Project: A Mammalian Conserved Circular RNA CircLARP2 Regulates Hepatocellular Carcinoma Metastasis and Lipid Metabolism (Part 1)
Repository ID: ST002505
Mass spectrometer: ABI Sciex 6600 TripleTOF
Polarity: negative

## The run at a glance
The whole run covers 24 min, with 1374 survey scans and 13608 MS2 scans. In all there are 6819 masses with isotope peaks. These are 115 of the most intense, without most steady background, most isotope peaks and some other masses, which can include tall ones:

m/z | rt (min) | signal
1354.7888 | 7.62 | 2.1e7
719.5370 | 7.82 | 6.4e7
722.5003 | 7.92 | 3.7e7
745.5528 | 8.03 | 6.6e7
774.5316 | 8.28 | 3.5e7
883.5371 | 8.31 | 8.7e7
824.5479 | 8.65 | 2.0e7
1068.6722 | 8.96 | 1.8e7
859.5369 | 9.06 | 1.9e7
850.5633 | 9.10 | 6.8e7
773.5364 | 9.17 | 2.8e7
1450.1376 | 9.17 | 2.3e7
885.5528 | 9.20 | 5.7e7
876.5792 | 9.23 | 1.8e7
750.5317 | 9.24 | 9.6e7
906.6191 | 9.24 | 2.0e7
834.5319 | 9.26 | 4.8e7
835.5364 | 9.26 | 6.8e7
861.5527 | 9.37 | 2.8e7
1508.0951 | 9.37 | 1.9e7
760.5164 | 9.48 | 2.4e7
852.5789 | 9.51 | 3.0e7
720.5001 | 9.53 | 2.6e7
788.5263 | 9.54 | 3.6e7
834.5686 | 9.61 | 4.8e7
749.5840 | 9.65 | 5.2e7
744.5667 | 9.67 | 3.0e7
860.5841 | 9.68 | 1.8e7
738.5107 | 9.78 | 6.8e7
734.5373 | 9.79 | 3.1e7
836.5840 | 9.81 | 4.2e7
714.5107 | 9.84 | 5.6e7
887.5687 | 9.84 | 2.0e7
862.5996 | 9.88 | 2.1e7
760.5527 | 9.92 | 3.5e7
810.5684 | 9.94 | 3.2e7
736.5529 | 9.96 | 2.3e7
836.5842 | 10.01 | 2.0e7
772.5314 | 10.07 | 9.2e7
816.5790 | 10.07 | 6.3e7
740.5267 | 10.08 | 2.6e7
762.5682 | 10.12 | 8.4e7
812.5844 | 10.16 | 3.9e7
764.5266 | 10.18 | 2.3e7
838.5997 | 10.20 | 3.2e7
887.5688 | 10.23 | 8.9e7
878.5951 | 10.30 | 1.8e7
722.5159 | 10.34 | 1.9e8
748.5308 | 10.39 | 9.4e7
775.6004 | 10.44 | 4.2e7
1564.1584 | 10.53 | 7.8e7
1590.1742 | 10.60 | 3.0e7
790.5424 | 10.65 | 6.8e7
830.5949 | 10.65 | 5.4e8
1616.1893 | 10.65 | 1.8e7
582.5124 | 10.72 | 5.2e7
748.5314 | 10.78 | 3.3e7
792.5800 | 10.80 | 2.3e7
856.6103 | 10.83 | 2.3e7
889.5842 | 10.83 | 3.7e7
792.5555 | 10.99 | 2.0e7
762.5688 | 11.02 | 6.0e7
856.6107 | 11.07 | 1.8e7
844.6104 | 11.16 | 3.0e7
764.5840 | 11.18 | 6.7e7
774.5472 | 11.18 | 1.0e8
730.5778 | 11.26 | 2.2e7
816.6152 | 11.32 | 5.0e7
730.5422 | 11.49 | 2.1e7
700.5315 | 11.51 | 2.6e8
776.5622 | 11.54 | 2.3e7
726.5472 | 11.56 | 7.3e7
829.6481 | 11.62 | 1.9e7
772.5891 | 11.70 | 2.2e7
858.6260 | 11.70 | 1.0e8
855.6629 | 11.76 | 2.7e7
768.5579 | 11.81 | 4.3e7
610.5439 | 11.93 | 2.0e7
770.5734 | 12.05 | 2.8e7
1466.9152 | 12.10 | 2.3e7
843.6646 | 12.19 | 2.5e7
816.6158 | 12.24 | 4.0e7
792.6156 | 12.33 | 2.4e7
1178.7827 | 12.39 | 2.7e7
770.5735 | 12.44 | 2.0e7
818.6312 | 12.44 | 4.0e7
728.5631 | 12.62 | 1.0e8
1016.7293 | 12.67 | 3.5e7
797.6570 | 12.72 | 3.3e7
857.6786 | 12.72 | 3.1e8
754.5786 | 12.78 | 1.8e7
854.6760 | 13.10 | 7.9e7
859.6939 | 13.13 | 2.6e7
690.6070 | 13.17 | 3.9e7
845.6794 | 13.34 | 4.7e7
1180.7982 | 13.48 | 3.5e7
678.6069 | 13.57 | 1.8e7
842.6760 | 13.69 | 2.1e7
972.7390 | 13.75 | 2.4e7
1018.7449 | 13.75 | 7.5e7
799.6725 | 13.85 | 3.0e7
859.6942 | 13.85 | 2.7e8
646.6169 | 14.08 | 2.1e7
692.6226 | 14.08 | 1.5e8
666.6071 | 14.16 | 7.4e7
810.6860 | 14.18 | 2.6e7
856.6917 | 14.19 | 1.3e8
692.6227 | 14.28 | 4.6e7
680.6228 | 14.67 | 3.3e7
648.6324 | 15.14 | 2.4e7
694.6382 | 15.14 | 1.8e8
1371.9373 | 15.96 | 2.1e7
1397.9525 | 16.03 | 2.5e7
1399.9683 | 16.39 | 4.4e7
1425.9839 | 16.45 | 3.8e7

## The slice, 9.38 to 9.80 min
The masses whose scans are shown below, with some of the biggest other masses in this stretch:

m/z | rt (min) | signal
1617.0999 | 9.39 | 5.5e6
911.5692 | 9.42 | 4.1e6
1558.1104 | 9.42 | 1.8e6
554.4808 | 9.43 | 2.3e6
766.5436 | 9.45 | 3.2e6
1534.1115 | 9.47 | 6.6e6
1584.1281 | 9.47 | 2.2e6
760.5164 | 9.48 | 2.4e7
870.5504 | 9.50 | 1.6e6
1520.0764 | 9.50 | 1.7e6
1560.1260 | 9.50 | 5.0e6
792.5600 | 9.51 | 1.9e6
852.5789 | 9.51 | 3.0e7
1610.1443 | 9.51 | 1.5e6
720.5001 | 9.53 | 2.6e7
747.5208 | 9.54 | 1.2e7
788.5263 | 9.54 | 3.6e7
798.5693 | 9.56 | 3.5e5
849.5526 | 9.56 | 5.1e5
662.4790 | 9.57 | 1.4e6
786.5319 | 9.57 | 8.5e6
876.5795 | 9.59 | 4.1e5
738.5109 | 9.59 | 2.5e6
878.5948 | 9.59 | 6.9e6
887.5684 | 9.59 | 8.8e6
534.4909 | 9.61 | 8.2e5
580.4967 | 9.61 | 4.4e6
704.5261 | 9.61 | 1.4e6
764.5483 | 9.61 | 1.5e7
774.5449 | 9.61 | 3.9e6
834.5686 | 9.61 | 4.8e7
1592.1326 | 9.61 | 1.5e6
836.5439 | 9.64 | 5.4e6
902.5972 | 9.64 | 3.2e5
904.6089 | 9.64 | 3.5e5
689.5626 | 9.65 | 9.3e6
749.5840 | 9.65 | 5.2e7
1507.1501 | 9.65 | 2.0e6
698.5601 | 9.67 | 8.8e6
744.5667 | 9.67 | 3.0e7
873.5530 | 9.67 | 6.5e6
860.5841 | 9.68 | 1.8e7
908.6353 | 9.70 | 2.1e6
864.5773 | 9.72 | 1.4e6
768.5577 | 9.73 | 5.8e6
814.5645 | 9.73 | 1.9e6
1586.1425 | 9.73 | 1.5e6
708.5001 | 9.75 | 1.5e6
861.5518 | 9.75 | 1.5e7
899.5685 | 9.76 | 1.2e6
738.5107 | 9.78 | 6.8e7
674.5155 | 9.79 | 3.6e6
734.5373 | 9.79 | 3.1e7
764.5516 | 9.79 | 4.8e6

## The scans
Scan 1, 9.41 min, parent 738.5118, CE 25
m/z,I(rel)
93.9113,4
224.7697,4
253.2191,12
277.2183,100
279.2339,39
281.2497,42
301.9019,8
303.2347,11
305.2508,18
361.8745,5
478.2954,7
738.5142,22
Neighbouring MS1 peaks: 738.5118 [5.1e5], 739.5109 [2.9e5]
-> Ion C41H73NO8P-, likely [M-H]- of C41H74NO8P; structure open. Likely class: Glycerophospholipids.
Peaks: m/z 253.2191 C16H29O2-; m/z 277.2183 C18H29O2-; m/z 279.2339 C18H31O2-; m/z 281.2497 C18H33O2-; m/z 303.2347 C20H31O2-; m/z 478.2954 C23H45NO7P-; m/z 738.5142 C41H73NO8P- (precursor)

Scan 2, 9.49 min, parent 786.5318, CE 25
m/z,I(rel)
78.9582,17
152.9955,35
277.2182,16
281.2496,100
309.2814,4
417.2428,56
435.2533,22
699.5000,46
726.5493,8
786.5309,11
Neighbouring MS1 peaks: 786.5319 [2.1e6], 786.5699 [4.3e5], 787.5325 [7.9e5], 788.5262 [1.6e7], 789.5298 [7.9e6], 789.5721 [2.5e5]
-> Fragments are those of a phosphatidylserine. Mass fits PS 18:1_18:1, C42H78NO10P, as [M-H]-.
Peaks: m/z 152.9955 C3H6O5P-; m/z 277.2182 C18H29O2-; m/z 281.2496 C18H33O2-; m/z 417.2428 C21H38O6P-; m/z 435.2533 C21H40O7P-; m/z 699.5000 C39H72O8P- loss of C3H5NO2; m/z 786.5309 C42H77NO10P- (precursor)

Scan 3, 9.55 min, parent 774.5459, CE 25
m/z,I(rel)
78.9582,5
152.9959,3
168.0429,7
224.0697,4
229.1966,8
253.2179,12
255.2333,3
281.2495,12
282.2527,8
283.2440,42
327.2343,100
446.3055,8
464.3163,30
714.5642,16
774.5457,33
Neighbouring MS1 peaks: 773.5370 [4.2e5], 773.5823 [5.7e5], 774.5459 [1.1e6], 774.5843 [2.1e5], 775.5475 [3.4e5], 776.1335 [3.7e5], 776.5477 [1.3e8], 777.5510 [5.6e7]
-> Ion formula C45H77NO7P-; adduct and structure open. Likely class: Glycerophospholipids.
Peaks: m/z 168.0429 C4H11NO4P-; m/z 229.1966 C17H25-; m/z 253.2179 C16H29O2-; m/z 281.2495 C18H33O2-; m/z 283.2440 C21H31-; m/z 327.2343 C22H31O2-; m/z 446.3055 C23H45NO5P-; m/z 464.3163 C23H47NO6P-; m/z 774.5457 C45H77NO7P- (precursor)

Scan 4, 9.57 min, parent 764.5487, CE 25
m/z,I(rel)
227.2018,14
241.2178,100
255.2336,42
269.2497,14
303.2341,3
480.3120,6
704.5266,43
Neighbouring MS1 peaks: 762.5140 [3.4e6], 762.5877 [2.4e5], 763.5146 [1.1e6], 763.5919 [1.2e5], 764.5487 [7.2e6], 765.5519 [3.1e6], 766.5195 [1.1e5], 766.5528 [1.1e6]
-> phosphatidylcholine; PC 15:0_16:0; C39H78NO8P; [M+HCOO]-. Branching and the place of the chain on the backbone are not determined.
Peaks: m/z 227.2018 C14H27O2-; m/z 241.2178 C15H29O2-; m/z 255.2336 C16H31O2-; m/z 269.2497 C17H33O2-; m/z 480.3120 C23H47NO7P-; m/z 704.5266 C38H75NO8P- loss of C2H4O2

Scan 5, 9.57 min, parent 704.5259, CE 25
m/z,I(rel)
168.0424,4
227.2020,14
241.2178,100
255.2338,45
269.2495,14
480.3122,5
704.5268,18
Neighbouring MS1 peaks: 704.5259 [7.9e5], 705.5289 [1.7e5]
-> Appears at about the same time as scan 4, whose fragments include this mass, so it may be a piece formed before the scan. From this scan alone: Ion formula C38H75NO8P-; adduct and structure open. Likely class: Glycerophospholipids.
Peaks: m/z 227.2020 C14H27O2-; m/z 241.2178 C15H29O2-; m/z 255.2338 C16H31O2-; m/z 269.2495 C17H33O2-; m/z 480.3122 C23H47NO7P-; m/z 704.5268 C38H75NO8P- (precursor)

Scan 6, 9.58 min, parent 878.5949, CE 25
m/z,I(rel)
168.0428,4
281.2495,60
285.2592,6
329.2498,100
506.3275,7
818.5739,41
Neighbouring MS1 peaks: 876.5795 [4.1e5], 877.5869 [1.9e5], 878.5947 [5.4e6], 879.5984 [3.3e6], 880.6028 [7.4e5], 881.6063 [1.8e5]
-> phosphatidylcholine; PC 18:1_22:5; C48H84NO8P; [M+HCOO]-.
Peaks: m/z 281.2495 C18H33O2-; m/z 285.2592 C21H33-; m/z 329.2498 C22H33O2-; m/z 506.3275 C25H49NO7P-; m/z 818.5739 C47H81NO8P- loss of C2H4O2

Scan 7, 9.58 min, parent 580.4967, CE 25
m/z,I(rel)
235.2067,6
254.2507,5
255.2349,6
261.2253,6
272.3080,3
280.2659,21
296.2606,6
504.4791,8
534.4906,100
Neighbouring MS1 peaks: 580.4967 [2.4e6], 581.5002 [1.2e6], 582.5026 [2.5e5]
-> Ion formula C35H66NO5-; adduct and structure open. Likely class: Fatty Acyls.
Peaks: m/z 235.2067 C16H27O-; m/z 280.2659 C18H34NO-; m/z 296.2606 C18H34NO2-; m/z 504.4791 C33H62NO2- loss of C2H4O3; m/z 534.4906 C34H64NO3- loss of CH2O2

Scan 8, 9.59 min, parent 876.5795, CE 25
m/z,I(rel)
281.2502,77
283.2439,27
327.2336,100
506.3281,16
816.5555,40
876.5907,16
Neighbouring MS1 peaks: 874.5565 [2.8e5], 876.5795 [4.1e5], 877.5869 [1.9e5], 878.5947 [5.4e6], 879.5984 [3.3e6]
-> Lipid: PC 18:1_22:6 (C48H82NO8P, [M+HCOO]-).
Peaks: m/z 281.2502 C18H33O2-; m/z 283.2439 C21H31-; m/z 327.2336 C22H31O2-; m/z 816.5555 C47H79NO8P- loss of C2H4O2

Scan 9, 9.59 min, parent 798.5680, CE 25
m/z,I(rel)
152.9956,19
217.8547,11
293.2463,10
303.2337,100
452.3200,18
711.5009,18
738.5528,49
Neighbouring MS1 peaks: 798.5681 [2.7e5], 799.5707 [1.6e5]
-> Ion C44H81NO9P-, likely [M+HCOO]- of C43H80NO7P; structure open. Likely class: Glycerophospholipids.
Peaks: m/z 152.9956 C3H6O5P-; m/z 303.2337 C20H31O2-; m/z 711.5009 C40H72O8P- loss of C4H9NO

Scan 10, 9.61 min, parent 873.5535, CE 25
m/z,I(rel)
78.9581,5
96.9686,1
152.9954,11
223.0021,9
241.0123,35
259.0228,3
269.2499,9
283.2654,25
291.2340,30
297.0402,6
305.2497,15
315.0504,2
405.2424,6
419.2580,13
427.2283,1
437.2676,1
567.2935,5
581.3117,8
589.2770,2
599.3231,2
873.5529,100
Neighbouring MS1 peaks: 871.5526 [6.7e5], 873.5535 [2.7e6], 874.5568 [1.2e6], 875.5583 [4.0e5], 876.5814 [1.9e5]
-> Lipid: PI 37:3 (C46H83O13P, [M-H]-).
Peaks: m/z 152.9954 C3H6O5P-; m/z 223.0021 C6H8O7P-; m/z 241.0123 C6H10O8P-; m/z 259.0228 C6H12O9P-; m/z 269.2499 C17H33O2-; m/z 283.2654 C18H35O2-; m/z 291.2340 C19H31O2-; m/z 305.2497 C20H33O2-; m/z 315.0504 C9H16O10P-; m/z 405.2424 C20H38O6P-; m/z 419.2580 C21H40O6P-; m/z 581.3117 C27H50O11P-; m/z 599.3231 C27H52O12P-; m/z 873.5529 C46H82O13P- (precursor)

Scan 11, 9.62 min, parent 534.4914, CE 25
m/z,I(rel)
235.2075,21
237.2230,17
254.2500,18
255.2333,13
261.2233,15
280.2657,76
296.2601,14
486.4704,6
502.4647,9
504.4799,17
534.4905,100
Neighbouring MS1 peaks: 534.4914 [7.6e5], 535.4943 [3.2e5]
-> Elutes with scan 7, whose fragments include this mass, so it may be a piece broken off in the ion source. From this scan alone: Ion formula C34H64NO3-; adduct and structure open. Likely class: Sphingolipids.
Peaks: m/z 235.2075 C16H27O-; m/z 237.2230 C16H29O-; m/z 254.2500 C16H32NO-; m/z 255.2333 C16H31O2-; m/z 261.2233 C18H29O-; m/z 280.2657 C18H34NO-; m/z 296.2601 C18H34NO2-; m/z 486.4704 C33H60NO- loss of CH4O2; m/z 502.4647 C33H60NO2- loss of CH4O; m/z 504.4799 C33H62NO2- loss of CH2O; m/z 534.4905 C34H64NO3- (precursor)

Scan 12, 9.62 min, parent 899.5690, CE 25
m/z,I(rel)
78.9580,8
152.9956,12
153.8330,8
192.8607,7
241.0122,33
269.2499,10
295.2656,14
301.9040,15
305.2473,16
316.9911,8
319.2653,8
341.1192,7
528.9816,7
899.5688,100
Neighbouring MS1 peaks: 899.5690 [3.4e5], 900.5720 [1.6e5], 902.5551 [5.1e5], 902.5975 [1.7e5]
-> Lipid PI 39:4 (C48H85O13P, [M-H]-); chains and positions are not fixed.
Peaks: m/z 152.9956 C3H6O5P-; m/z 241.0122 C6H10O8P-; m/z 269.2499 C17H33O2-; m/z 295.2656 C19H35O2-; m/z 319.2653 C21H35O2-; m/z 341.1192 C23H17O3-; m/z 899.5688 C48H84O13P- (precursor)

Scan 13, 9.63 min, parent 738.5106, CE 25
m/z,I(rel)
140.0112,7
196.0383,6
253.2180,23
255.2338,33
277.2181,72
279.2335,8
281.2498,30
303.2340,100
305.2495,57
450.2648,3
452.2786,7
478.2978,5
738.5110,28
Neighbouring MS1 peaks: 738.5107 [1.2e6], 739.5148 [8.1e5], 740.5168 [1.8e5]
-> [M-H]- of PE 36:4, C41H74NO8P (rule-based lipid annotation).
Peaks: m/z 196.0383 C5H11NO5P-; m/z 253.2180 C16H29O2-; m/z 255.2338 C16H31O2-; m/z 277.2181 C18H29O2-; m/z 279.2335 C18H31O2-; m/z 281.2498 C18H33O2-; m/z 303.2340 C20H31O2-; m/z 305.2495 C20H33O2-; m/z 452.2786 C21H43NO7P-; m/z 738.5110 C41H73NO8P- (precursor)

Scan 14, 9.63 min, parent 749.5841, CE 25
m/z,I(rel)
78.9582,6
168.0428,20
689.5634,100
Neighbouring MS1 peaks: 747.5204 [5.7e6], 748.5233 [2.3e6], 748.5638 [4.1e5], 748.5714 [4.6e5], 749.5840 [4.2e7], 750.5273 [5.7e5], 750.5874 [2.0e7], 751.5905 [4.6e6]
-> sphingomyelin; SM 34:0;O2; C39H81N2O6P; [M+HCOO]-. Only the total of carbons and double bonds is known.
Peaks: m/z 168.0428 C4H11NO4P-; m/z 689.5634 C38H78N2O6P- loss of C2H4O2

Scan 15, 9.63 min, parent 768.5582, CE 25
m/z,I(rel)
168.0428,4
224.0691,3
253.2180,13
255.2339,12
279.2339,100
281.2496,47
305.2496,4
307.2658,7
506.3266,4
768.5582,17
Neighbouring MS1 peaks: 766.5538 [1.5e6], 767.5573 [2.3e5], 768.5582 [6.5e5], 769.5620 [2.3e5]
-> Lipid PE 38:3 (C43H80NO8P, [M-H]-); chains and positions are not fixed.
Peaks: m/z 253.2180 C16H29O2-; m/z 255.2339 C16H31O2-; m/z 279.2339 C18H31O2-; m/z 281.2496 C18H33O2-; m/z 305.2496 C20H33O2-; m/z 307.2658 C20H35O2-; m/z 768.5582 C43H79NO8P- (precursor)

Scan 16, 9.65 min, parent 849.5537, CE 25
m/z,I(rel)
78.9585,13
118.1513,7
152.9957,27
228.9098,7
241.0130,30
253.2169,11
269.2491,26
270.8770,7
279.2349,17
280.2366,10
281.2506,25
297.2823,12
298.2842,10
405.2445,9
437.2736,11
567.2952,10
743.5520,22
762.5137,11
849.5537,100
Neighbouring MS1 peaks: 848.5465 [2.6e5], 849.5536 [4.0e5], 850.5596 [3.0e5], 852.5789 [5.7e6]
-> phosphatidylinositol; PI 35:1; C44H83O13P; [M-H]-.
Peaks: m/z 78.9585 O3P-; m/z 152.9957 C3H6O5P-; m/z 241.0130 C6H10O8P-; m/z 269.2491 C17H33O2-; m/z 405.2445 C27H33O3-; m/z 567.2952 C26H48O11P-; m/z 849.5537 C44H82O13P- (precursor)

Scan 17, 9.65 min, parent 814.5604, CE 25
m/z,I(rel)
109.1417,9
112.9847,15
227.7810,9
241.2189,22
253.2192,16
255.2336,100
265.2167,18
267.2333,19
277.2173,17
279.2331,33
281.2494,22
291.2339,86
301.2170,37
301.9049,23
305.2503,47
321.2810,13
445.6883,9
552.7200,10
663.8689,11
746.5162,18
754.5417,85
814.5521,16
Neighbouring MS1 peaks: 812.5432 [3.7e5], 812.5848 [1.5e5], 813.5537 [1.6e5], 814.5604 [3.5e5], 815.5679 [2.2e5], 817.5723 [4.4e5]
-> Appears at about the same time as scan 15, and together they fit one molecule, C43H80NO8P, as [M-H]- there and [M+HCOO]- here. phosphatidylcholine; PC 16:0_19:3; C43H80NO8P; [M+HCOO]-. Double-bond positions are not determined.
Peaks: m/z 241.2189 C15H29O2-; m/z 255.2336 C16H31O2-; m/z 267.2333 C17H31O2-; m/z 277.2173 C18H29O2-; m/z 279.2331 C18H31O2-; m/z 281.2494 C18H33O2-; m/z 291.2339 C19H31O2-; m/z 305.2503 C20H33O2-; m/z 321.2810 C21H37O2-; m/z 746.5162 C43H73NO7P-; m/z 754.5417 C42H77NO8P- loss of C2H4O2

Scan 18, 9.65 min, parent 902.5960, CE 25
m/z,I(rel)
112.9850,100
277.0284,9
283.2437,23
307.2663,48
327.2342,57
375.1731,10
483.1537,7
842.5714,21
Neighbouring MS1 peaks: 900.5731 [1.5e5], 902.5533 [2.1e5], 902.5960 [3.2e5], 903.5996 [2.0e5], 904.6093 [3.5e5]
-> The fragments point to phosphatidylcholine: PC 20:2_22:6, C50H84NO8P, [M+HCOO]-.
Peaks: m/z 277.0284 C13H10O5P-; m/z 283.2437 C21H31-; m/z 327.2342 C22H31O2-; m/z 375.1731 C21H28O4P-; m/z 842.5714 C49H81NO8P- loss of C2H4O2

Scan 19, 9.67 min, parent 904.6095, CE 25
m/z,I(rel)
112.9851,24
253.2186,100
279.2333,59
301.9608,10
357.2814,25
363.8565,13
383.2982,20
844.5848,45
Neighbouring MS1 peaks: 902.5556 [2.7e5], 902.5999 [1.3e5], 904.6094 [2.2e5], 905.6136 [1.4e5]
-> Lipid: PC 42:7 (C50H86NO8P, [M+HCOO]-).
Peaks: m/z 253.2186 C16H29O2-; m/z 279.2333 C18H31O2-; m/z 357.2814 C24H37O2-

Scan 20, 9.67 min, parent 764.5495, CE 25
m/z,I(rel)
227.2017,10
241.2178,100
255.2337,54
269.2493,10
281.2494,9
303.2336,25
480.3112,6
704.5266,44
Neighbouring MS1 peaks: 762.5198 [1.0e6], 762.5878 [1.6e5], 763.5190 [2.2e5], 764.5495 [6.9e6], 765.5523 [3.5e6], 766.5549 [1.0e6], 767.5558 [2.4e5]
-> phosphatidylcholine; PC 15:0_16:0; C39H78NO8P; [M+HCOO]-.
Peaks: m/z 227.2017 C14H27O2-; m/z 241.2178 C15H29O2-; m/z 255.2337 C16H31O2-; m/z 269.2493 C17H33O2-; m/z 281.2494 C18H33O2-; m/z 303.2336 C20H31O2-; m/z 480.3112 C23H47NO7P-; m/z 704.5266 C38H75NO8P- loss of C2H4O2

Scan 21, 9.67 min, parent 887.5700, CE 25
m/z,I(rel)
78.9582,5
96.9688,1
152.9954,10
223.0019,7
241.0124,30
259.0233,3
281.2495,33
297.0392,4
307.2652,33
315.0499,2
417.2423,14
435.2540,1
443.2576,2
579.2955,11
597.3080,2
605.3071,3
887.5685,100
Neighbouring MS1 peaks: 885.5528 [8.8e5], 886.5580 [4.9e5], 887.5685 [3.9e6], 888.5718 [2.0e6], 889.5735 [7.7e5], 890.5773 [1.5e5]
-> Level 3: PI 18:1_20:2 | C47H85O13P | [M-H]-. Chain lengths come from the fragments; sn-positions and double-bond positions are open.
Peaks: m/z 152.9954 C3H6O5P-; m/z 223.0019 C6H8O7P-; m/z 241.0124 C6H10O8P-; m/z 259.0233 C6H12O9P-; m/z 281.2495 C18H33O2-; m/z 297.0392 C9H14O9P-; m/z 307.2652 C20H35O2-; m/z 315.0499 C9H16O10P-; m/z 417.2423 C21H38O6P-; m/z 443.2576 C23H40O6P-; m/z 579.2955 C27H48O11P-; m/z 597.3080 C27H50O12P-; m/z 887.5685 C47H84O13P- (precursor)

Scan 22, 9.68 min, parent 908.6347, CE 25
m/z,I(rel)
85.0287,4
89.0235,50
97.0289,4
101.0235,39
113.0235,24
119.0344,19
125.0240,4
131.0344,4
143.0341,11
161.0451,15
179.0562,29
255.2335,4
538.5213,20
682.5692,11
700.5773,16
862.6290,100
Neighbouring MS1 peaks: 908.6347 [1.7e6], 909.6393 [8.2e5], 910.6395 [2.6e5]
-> Ion formula C47H90NO15-; adduct and structure open. Likely class: Sphingolipids.
Peaks: m/z 119.0344 C4H7O4-; m/z 125.0240 C6H5O3-; m/z 161.0451 C6H9O5-; m/z 179.0562 C6H11O6-; m/z 255.2335 C16H31O2-; m/z 538.5213 C34H68NO3-; m/z 700.5773 C40H78NO8-; m/z 862.6290 C46H88NO13- loss of CH2O2

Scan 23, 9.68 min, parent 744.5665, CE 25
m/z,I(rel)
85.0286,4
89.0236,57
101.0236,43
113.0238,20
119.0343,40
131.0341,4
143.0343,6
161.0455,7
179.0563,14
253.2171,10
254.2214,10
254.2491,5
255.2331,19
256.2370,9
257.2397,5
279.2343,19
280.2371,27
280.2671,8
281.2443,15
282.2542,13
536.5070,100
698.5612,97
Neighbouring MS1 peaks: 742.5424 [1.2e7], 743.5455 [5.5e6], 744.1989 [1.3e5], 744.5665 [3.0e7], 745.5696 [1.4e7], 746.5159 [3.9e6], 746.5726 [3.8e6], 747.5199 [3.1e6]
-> Ion formula C41H78NO10-; adduct and structure open.
Peaks: m/z 161.0455 C6H9O5-; m/z 179.0563 C6H11O6-; m/z 253.2171 C16H29O2-; m/z 254.2491 C16H32NO-; m/z 255.2331 C16H31O2-; m/z 279.2343 C18H31O2-; m/z 536.5070 C34H66NO3-; m/z 698.5612 C40H76NO8- loss of CH2O2

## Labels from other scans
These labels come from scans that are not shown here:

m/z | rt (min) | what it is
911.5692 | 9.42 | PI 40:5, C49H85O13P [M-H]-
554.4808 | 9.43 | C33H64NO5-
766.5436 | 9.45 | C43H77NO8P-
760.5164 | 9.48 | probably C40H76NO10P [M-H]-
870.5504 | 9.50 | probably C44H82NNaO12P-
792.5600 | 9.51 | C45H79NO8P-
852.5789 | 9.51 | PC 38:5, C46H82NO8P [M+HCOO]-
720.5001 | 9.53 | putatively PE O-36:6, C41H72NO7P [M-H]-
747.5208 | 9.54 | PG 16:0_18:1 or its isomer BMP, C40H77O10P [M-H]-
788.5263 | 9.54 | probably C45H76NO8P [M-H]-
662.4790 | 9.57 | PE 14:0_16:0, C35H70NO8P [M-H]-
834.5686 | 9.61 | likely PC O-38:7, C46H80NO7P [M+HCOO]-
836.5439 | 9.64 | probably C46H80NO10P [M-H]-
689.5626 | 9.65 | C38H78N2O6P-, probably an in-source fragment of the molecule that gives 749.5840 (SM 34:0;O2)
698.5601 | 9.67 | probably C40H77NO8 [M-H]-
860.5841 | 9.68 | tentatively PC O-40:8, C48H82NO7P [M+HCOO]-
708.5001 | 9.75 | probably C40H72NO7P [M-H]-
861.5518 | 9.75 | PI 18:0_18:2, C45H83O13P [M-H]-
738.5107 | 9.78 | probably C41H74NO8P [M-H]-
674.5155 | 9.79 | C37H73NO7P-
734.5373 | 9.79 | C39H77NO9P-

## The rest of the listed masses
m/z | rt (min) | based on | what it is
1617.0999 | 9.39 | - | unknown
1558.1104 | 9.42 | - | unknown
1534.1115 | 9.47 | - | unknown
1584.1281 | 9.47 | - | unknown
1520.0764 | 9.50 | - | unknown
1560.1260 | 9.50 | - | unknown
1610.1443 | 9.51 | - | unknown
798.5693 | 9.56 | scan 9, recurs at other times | probably C43H80NO7P [M+HCOO]- (perhaps background, or a peak's tail)
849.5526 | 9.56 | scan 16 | PI 35:1, C44H83O13P [M-H]-
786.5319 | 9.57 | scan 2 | PS 18:1_18:1, C42H78NO10P [M-H]-
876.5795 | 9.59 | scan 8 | PC 18:1_22:6, C48H82NO8P [M+HCOO]-
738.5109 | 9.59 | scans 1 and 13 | PE 36:4, C41H74NO8P [M-H]-
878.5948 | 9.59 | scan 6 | PC 18:1_22:5, C48H84NO8P [M+HCOO]-
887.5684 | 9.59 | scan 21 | PI 18:1_20:2, C47H85O13P [M-H]-
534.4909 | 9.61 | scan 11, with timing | C34H64NO3-, probably an in-source fragment of the molecule that gives 580.4967 (C35H66NO5-)
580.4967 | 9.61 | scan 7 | C35H66NO5-
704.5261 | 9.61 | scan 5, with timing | C38H75NO8P-, probably an in-source fragment of the molecule that gives 764.5483 (PC 15:0_16:0)
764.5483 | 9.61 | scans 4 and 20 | PC 15:0_16:0, C39H78NO8P [M+HCOO]-
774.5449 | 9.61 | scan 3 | C45H77NO7P-
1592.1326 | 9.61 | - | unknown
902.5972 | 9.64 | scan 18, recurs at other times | PC 20:2_22:6, C50H84NO8P [M+HCOO]- (perhaps background, or a peak's tail)
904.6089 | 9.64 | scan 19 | PC 42:7, C50H86NO8P [M+HCOO]-
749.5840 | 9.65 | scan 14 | SM 34:0;O2, C39H81N2O6P [M+HCOO]-
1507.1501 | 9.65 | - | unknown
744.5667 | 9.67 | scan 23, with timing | probably [M+HCOO]- of the molecule that gives 698.5601 (C40H77NO8)
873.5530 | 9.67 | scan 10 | PI 37:3, C46H83O13P [M-H]-
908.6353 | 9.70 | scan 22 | C47H90NO15-
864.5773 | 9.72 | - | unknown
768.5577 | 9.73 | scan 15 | PE 38:3, C43H80NO8P [M-H]-
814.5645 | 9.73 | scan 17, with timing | probably [M+HCOO]- of the molecule that gives 768.5577 (PE 38:3)
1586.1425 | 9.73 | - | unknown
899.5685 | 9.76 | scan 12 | PI 39:4, C48H85O13P [M-H]-
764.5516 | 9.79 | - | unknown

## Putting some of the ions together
- At 9.61 min, 2 masses probably come from one molecule, PC 15:0_16:0 (C39H78NO8P): 764.5483 [M+HCOO]- and 704.5261 fragment.
- At 9.65 min, 2 masses probably come from one molecule, SM 34:0;O2 (C39H81N2O6P): 749.5840 [M+HCOO]- and 689.5626 fragment.
- At 9.67 min, 2 masses probably come from one molecule, C40H77NO8: 698.5601 [M-H]- and 744.5667 [M+HCOO]-.
- At 9.73 min, 2 masses probably come from one molecule, PE 38:3 (C43H80NO8P): 768.5577 [M-H]- and 814.5645 [M+HCOO]-.